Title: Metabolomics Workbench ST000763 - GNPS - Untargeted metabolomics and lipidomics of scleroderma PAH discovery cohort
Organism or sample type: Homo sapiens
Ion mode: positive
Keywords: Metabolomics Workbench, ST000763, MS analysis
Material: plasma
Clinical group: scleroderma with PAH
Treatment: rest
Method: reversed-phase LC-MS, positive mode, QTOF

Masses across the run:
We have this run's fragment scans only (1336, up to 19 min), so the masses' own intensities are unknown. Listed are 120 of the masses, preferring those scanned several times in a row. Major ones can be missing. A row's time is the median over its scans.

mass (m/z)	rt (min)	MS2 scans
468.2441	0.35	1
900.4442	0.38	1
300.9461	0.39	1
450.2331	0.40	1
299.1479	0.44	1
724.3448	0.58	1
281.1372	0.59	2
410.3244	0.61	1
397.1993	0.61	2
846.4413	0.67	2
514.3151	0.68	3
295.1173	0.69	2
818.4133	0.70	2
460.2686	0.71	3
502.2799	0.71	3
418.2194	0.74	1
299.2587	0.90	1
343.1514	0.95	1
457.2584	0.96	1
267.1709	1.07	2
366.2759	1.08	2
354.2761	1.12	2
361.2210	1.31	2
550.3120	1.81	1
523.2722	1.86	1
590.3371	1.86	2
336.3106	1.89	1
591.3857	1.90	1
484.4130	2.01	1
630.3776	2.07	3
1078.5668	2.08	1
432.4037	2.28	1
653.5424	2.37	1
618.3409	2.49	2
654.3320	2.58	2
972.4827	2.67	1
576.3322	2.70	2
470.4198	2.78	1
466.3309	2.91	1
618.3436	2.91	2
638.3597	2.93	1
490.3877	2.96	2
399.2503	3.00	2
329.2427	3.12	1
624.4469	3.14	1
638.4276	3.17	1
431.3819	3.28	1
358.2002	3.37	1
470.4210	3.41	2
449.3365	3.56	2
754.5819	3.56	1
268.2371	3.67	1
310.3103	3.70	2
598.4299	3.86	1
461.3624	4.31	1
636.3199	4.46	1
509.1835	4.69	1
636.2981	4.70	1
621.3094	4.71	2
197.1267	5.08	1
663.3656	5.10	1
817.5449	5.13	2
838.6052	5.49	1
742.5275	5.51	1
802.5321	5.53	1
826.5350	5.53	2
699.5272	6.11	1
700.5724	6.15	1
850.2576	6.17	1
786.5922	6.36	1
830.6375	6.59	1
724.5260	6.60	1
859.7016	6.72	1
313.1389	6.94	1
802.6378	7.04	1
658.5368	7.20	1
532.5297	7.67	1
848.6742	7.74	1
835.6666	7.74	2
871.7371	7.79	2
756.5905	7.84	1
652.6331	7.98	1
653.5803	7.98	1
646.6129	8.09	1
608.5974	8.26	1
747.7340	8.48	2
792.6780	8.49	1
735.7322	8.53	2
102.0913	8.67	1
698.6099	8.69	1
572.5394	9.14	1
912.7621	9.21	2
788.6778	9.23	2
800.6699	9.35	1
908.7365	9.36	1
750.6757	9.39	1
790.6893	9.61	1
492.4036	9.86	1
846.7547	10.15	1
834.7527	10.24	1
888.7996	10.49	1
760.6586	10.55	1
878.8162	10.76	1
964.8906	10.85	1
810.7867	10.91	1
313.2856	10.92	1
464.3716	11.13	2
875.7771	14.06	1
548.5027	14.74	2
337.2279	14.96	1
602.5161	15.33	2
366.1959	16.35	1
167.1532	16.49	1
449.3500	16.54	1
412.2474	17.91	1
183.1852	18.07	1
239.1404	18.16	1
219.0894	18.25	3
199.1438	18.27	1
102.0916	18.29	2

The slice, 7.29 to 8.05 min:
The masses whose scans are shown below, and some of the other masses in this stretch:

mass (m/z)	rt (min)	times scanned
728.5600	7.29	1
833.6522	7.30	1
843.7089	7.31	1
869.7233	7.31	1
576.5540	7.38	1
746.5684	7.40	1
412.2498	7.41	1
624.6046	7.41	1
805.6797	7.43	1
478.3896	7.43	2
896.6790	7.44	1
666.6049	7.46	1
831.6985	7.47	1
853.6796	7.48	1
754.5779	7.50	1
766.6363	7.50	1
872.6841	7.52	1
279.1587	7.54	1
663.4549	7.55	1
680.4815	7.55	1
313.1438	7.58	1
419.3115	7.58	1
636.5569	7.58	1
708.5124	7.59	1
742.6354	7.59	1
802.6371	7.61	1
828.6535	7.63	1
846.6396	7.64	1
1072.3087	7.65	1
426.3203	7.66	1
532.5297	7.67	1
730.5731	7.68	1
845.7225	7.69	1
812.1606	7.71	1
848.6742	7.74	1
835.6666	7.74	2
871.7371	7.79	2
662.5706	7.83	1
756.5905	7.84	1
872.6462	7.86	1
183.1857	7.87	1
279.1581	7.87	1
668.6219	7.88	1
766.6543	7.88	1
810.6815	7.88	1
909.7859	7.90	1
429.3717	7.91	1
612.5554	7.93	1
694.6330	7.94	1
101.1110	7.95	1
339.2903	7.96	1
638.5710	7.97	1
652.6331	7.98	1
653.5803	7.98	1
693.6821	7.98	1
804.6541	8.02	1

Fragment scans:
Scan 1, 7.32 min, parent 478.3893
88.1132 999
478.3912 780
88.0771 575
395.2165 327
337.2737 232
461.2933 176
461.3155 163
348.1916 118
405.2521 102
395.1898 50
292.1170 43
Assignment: Tentative composition C29H52NO4+. This scan alone may not settle the call.

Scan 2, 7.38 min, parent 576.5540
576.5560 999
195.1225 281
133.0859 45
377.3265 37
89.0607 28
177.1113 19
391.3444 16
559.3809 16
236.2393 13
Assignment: Likely formula C34H70O5 ([M+NH4]+, ion C34H74NO5+). (p = 0.84).
Ranked candidates for C34H70O5 [M+NH4]+: CCCCCCCCCCCCCCCCCCCCCCCCCCOCCOCCOCCOCCO (in silico): 0.17; CCCCCCCCCCCCCOCCOCCOCCOCCOCCCCCCCCCCCCC: 0.07; other: 0.76
Peaks: 195.1225 C8H19O5+; 236.2393 C16H30N+; 377.3265 C21H45O5+ loss of C13H29N; 391.3444 C22H47O5+ loss of C12H27N; 576.5560 C34H74NO5+ precursor

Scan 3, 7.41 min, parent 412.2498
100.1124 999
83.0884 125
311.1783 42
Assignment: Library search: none. Formula candidates: C25H34NO4+, score 0.20. Fragments with one fitting formula: 100.1124 C6H14N+.

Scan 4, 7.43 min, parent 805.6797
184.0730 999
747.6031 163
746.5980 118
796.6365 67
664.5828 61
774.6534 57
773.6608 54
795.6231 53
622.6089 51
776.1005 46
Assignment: Tentative composition C45H94N2O7P+. (p = 0.59).
Peaks: 184.0730 C5H15NO4P+; 747.6031 C41H84N2O7P+ loss of C4H10

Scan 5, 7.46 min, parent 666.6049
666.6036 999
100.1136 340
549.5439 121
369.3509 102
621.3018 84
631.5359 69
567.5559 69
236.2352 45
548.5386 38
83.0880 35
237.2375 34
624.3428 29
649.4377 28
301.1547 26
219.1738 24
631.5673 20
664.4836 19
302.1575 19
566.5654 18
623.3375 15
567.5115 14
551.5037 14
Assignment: Tentative composition C41H80NO5+. This scan alone may not settle the call.

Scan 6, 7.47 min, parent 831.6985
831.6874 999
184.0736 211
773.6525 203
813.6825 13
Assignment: Likely the lipid SM 42:1;O3 (C47H95N2O7P, [M+H]+). This scan alone may not settle the call. (p = 0.77).
Peaks: 184.0736 C5H15NO4P+; 773.6525 C44H90N2O6P+ loss of C3H6O; 813.6825 C47H94N2O6P+ loss of H2O; 831.6874 C47H96N2O7P+ precursor

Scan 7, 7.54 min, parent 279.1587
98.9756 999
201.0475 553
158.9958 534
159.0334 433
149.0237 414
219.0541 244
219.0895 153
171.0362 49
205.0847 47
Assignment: Reads as calcium adduct ion (CaC10H27N2O4+). (p = 0.73)

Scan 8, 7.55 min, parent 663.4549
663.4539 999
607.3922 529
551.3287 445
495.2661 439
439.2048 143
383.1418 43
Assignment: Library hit: Tris(2,4-di-tert-butylphenyl)phosphate; C42H63O4P; [M+H]+; CC(C)(C)c1ccc(OP(=O)(Oc2ccc(C(C)(C)C)cc2C(C)(C)C)Oc2ccc(C(C)(C)C)cc2C(C)(C)C)c(C(C)(C)C)c1.
Peaks: 383.1418 C22H24O4P+; 439.2048 C26H32O4P+; 495.2661 C30H40O4P+ loss of C12H24; 551.3287 C34H48O4P+ loss of C8H16; 607.3922 C38H56O4P+ loss of C4H8; 663.4539 C42H64O4P+ precursor

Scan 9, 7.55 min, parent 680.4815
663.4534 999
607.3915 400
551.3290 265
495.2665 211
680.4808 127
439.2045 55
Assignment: Comes out with scan 8, and together they fit one molecule, C42H63O4P, as [M+H]+ there and [M+NH4]+ here. Likely Tris(2,4-di-tert-butylphenyl)phosphate, CC(C)(C)c1ccc(OP(=O)(Oc2ccc(C(C)(C)C)cc2C(C)(C)C)Oc2ccc(C(C)(C)C)cc2C(C)(C)C)c(C(C)(C)C)c1 (C42H63O4P, [M+NH4]+). (p = 0.73).
Ranked candidates for C42H63O4P [M+NH4]+: Tris(2,4-di-tert-butylphenyl)phosphate, CC(C)(C)c1ccc(OP(=O)(Oc2ccc(C(C)(C)C)cc2C(C)(C)C)Oc2ccc(C(C)(C)C)cc2C(C)(C)C)c(C(C)(C)C)c1: 0.73; tris(3,5-ditert-butylphenyl) phosphate, CC(C)(C)c1cc(OP(=O)(Oc2cc(C(C)(C)C)cc(C(C)(C)C)c2)Oc2cc(C(C)(C)C)cc(C(C)(C)C)c2)cc(C(C)(C)C)c1: 0.04; other: 0.23
Peaks: 439.2045 C26H32O4P+; 495.2665 C30H40O4P+ loss of C12H27N; 551.3290 C34H48O4P+ loss of C8H19N; 607.3915 C38H56O4P+ loss of C4H11N; 663.4534 C42H64O4P+ loss of NH3; 680.4808 C42H67NO4P+ precursor

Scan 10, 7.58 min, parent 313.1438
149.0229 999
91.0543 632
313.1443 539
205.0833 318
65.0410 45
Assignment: Likely Benzyl butyl phthalate, CCCCOC(=O)c1ccccc1C(=O)OCc1ccccc1 or a close isomer (C19H20O4, [M+H]+). (p = 0.81).
Ranked candidates for C19H20O4 [M+H]+: Benzyl butyl phthalate, CCCCOC(=O)c1ccccc1C(=O)OCc1ccccc1: 0.45; other: 0.55
Peaks: 91.0543 C7H7+; 149.0229 C8H5O3+ loss of C11H16O; 313.1443 C19H21O4+ precursor

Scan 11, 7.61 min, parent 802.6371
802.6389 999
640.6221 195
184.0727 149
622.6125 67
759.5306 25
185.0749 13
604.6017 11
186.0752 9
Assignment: Likely formula C45H88NO8P ([M+H]+, ion C45H89NO8P+). (p = 0.81).
Peaks: 184.0727 C5H15NO4P+; 604.6017 C40H78NO2+ loss of C5H11O6P; 622.6125 C40H80NO3+ loss of C5H9O5P; 640.6221 C40H82NO4+ loss of C5H7O4P; 802.6389 C45H89NO8P+ precursor

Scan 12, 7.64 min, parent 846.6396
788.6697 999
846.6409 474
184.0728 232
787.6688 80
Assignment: Tentative composition C50H89NO7P+. This scan alone may not settle the call. Some main peaks are unassigned, so the spectrum may be mixed.

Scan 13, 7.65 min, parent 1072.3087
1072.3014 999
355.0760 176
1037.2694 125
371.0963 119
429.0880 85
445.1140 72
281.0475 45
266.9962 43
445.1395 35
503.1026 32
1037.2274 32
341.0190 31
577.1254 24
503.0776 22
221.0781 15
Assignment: Likely siloxane background ion. This scan alone may not settle the call. (p = 0.93)

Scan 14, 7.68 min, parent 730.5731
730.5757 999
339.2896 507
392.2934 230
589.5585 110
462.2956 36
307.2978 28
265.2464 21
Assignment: A weak lead: PE O-36:2, C41H80NO7P, [M+H]+. (p = 0.55).
Peaks: 307.2978 C21H39O+; 339.2896 C21H39O3+; 462.2956 C23H45NO6P+; 589.5585 C39H73O3+ loss of C2H8NO4P; 730.5757 C41H81NO7P+ precursor

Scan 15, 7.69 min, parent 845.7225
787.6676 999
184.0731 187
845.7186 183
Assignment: Tentative composition C48H97N2O9+. This ion alone may not settle the call. (p = 0.64).
Peaks: 787.6676 C46H91O9+ loss of C2H6N2; 845.7186 C48H97N2O9+ precursor

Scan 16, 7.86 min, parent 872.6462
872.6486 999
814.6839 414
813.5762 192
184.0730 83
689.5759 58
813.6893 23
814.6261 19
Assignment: Composition C50H92NNaO7P+; not identified further.

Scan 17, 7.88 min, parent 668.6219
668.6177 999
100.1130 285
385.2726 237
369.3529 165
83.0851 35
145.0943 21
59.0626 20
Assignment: Tentative composition C41H82NO5+. This scan alone may not settle the call.

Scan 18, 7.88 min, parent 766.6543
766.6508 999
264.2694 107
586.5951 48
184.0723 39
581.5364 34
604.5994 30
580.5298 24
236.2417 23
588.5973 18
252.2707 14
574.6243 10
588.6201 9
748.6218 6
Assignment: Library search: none. Formula: undetermined. Losses from the precursor: C6H10O5 to 604.5994, C6H12O6 to 586.5951.

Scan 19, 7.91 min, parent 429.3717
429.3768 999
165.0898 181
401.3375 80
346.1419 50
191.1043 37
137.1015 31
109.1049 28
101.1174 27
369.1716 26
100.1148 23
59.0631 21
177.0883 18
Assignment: Composition C29H49O2+; not identified further.

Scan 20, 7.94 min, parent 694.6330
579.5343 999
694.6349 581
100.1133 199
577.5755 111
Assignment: Tentative composition C43H84NO5+. (p = 0.70).
Peaks: 100.1133 C6H14N+; 577.5755 C42H73+; 579.5343 C37H71O4+ loss of C6H13NO; 694.6349 C43H84NO5+ precursor

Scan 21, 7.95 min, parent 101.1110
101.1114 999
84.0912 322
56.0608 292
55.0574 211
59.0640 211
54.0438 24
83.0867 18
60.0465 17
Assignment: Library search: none. Formula: undetermined. Losses from the precursor: C3H6 to 59.0640.

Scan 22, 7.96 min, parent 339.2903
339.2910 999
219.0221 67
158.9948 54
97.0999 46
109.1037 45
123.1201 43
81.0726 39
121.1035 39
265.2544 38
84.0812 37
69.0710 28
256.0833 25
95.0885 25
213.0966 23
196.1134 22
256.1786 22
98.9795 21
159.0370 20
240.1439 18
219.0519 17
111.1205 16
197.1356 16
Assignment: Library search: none. Formula: undetermined. Fragments with one fitting formula: 84.0812 C5H10N+, 69.0710 C5H9+. Commonly read as 84.0812 (lysine or pipecolate immonium), though other structures fit.

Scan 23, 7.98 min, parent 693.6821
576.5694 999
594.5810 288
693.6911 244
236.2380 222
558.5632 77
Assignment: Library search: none. Formula candidates: C44H89N2O3+, score 0.16.

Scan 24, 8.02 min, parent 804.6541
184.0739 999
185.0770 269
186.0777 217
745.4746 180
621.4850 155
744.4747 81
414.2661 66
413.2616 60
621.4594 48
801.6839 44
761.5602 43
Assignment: Likely the lipid PC 37:0 (C45H90NO8P, [M+H]+). (p = 0.88).
Peaks: 184.0739 C5H15NO4P+; 621.4850 C34H70O7P+ loss of C11H21NO

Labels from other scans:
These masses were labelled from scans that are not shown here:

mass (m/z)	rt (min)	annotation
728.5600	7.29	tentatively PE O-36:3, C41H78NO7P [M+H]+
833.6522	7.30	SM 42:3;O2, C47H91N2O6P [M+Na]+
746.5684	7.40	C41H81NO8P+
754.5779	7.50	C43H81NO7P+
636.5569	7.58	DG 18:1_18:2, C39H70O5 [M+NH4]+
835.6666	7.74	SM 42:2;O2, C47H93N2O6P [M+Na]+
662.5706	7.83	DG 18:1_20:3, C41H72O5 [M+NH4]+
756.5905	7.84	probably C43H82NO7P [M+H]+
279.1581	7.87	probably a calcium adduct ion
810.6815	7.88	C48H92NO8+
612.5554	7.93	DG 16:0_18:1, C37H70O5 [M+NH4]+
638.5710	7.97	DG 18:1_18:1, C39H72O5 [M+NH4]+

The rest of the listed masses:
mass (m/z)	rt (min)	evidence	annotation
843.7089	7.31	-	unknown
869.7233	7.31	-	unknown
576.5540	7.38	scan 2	probably C34H70O5 [M+NH4]+
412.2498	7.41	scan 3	unknown
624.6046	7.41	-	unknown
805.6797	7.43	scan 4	tentatively C45H94N2O7P+
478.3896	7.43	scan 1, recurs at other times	tentatively C29H52NO4+ (perhaps background, or a peak's tail)
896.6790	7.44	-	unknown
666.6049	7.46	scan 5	tentatively C41H80NO5+
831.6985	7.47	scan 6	likely SM 42:1;O3, C47H95N2O7P [M+H]+
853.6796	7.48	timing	probably [M+Na]+ of the molecule that gives 831.6985 (likely SM 42:1;O3)
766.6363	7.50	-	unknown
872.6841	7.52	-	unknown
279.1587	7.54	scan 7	probably a calcium adduct ion
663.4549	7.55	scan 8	putatively Tris(2,4-di-tert-butylphenyl)phosphate, C42H63O4P [M+H]+, usually a lab contaminant
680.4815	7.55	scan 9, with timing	probably [M+NH4]+ of the molecule that gives 663.4549 (putatively Tris(2,4-di-tert-butylphenyl)phosphate), usually a lab contaminant
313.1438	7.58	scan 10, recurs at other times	likely Benzyl butyl phthalate or an isomer, C19H20O4 [M+H]+, usually a lab contaminant (perhaps background, or a peak's tail)
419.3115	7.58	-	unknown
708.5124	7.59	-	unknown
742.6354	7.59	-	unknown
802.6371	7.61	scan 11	probably C45H88NO8P [M+H]+
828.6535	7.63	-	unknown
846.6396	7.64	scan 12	tentatively C50H89NO7P+ (the spectrum may be mixed)
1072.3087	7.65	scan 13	probably a siloxane background ion
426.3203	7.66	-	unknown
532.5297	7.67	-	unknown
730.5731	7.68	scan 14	tentatively PE O-36:2, C41H80NO7P [M+H]+
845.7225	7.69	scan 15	tentatively C48H97N2O9+
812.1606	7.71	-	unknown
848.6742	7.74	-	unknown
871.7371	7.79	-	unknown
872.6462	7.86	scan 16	probably C50H92NNaO7P+
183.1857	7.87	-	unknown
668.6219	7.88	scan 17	tentatively C41H82NO5+
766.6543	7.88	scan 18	unknown
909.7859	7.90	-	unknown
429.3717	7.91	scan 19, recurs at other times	probably C29H49O2+ (perhaps background, or a peak's tail)
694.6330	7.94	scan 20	tentatively C43H84NO5+
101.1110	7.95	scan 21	unknown
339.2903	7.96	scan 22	unknown
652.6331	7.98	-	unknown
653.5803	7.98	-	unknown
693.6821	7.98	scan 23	unknown
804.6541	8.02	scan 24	likely PC 37:0, C45H90NO8P [M+H]+

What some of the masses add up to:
- At 7.47 min, 2 masses probably come from one molecule, likely SM 42:1;O3 (C47H95N2O7P): 831.6985 [M+H]+ and 853.6796 [M+Na]+.
- At 7.55 min, 2 masses probably come from one molecule, putatively Tris(2,4-di-tert-butylphenyl)phosphate (C42H63O4P), usually a lab contaminant: 663.4549 [M+H]+ and 680.4815 [M+NH4]+.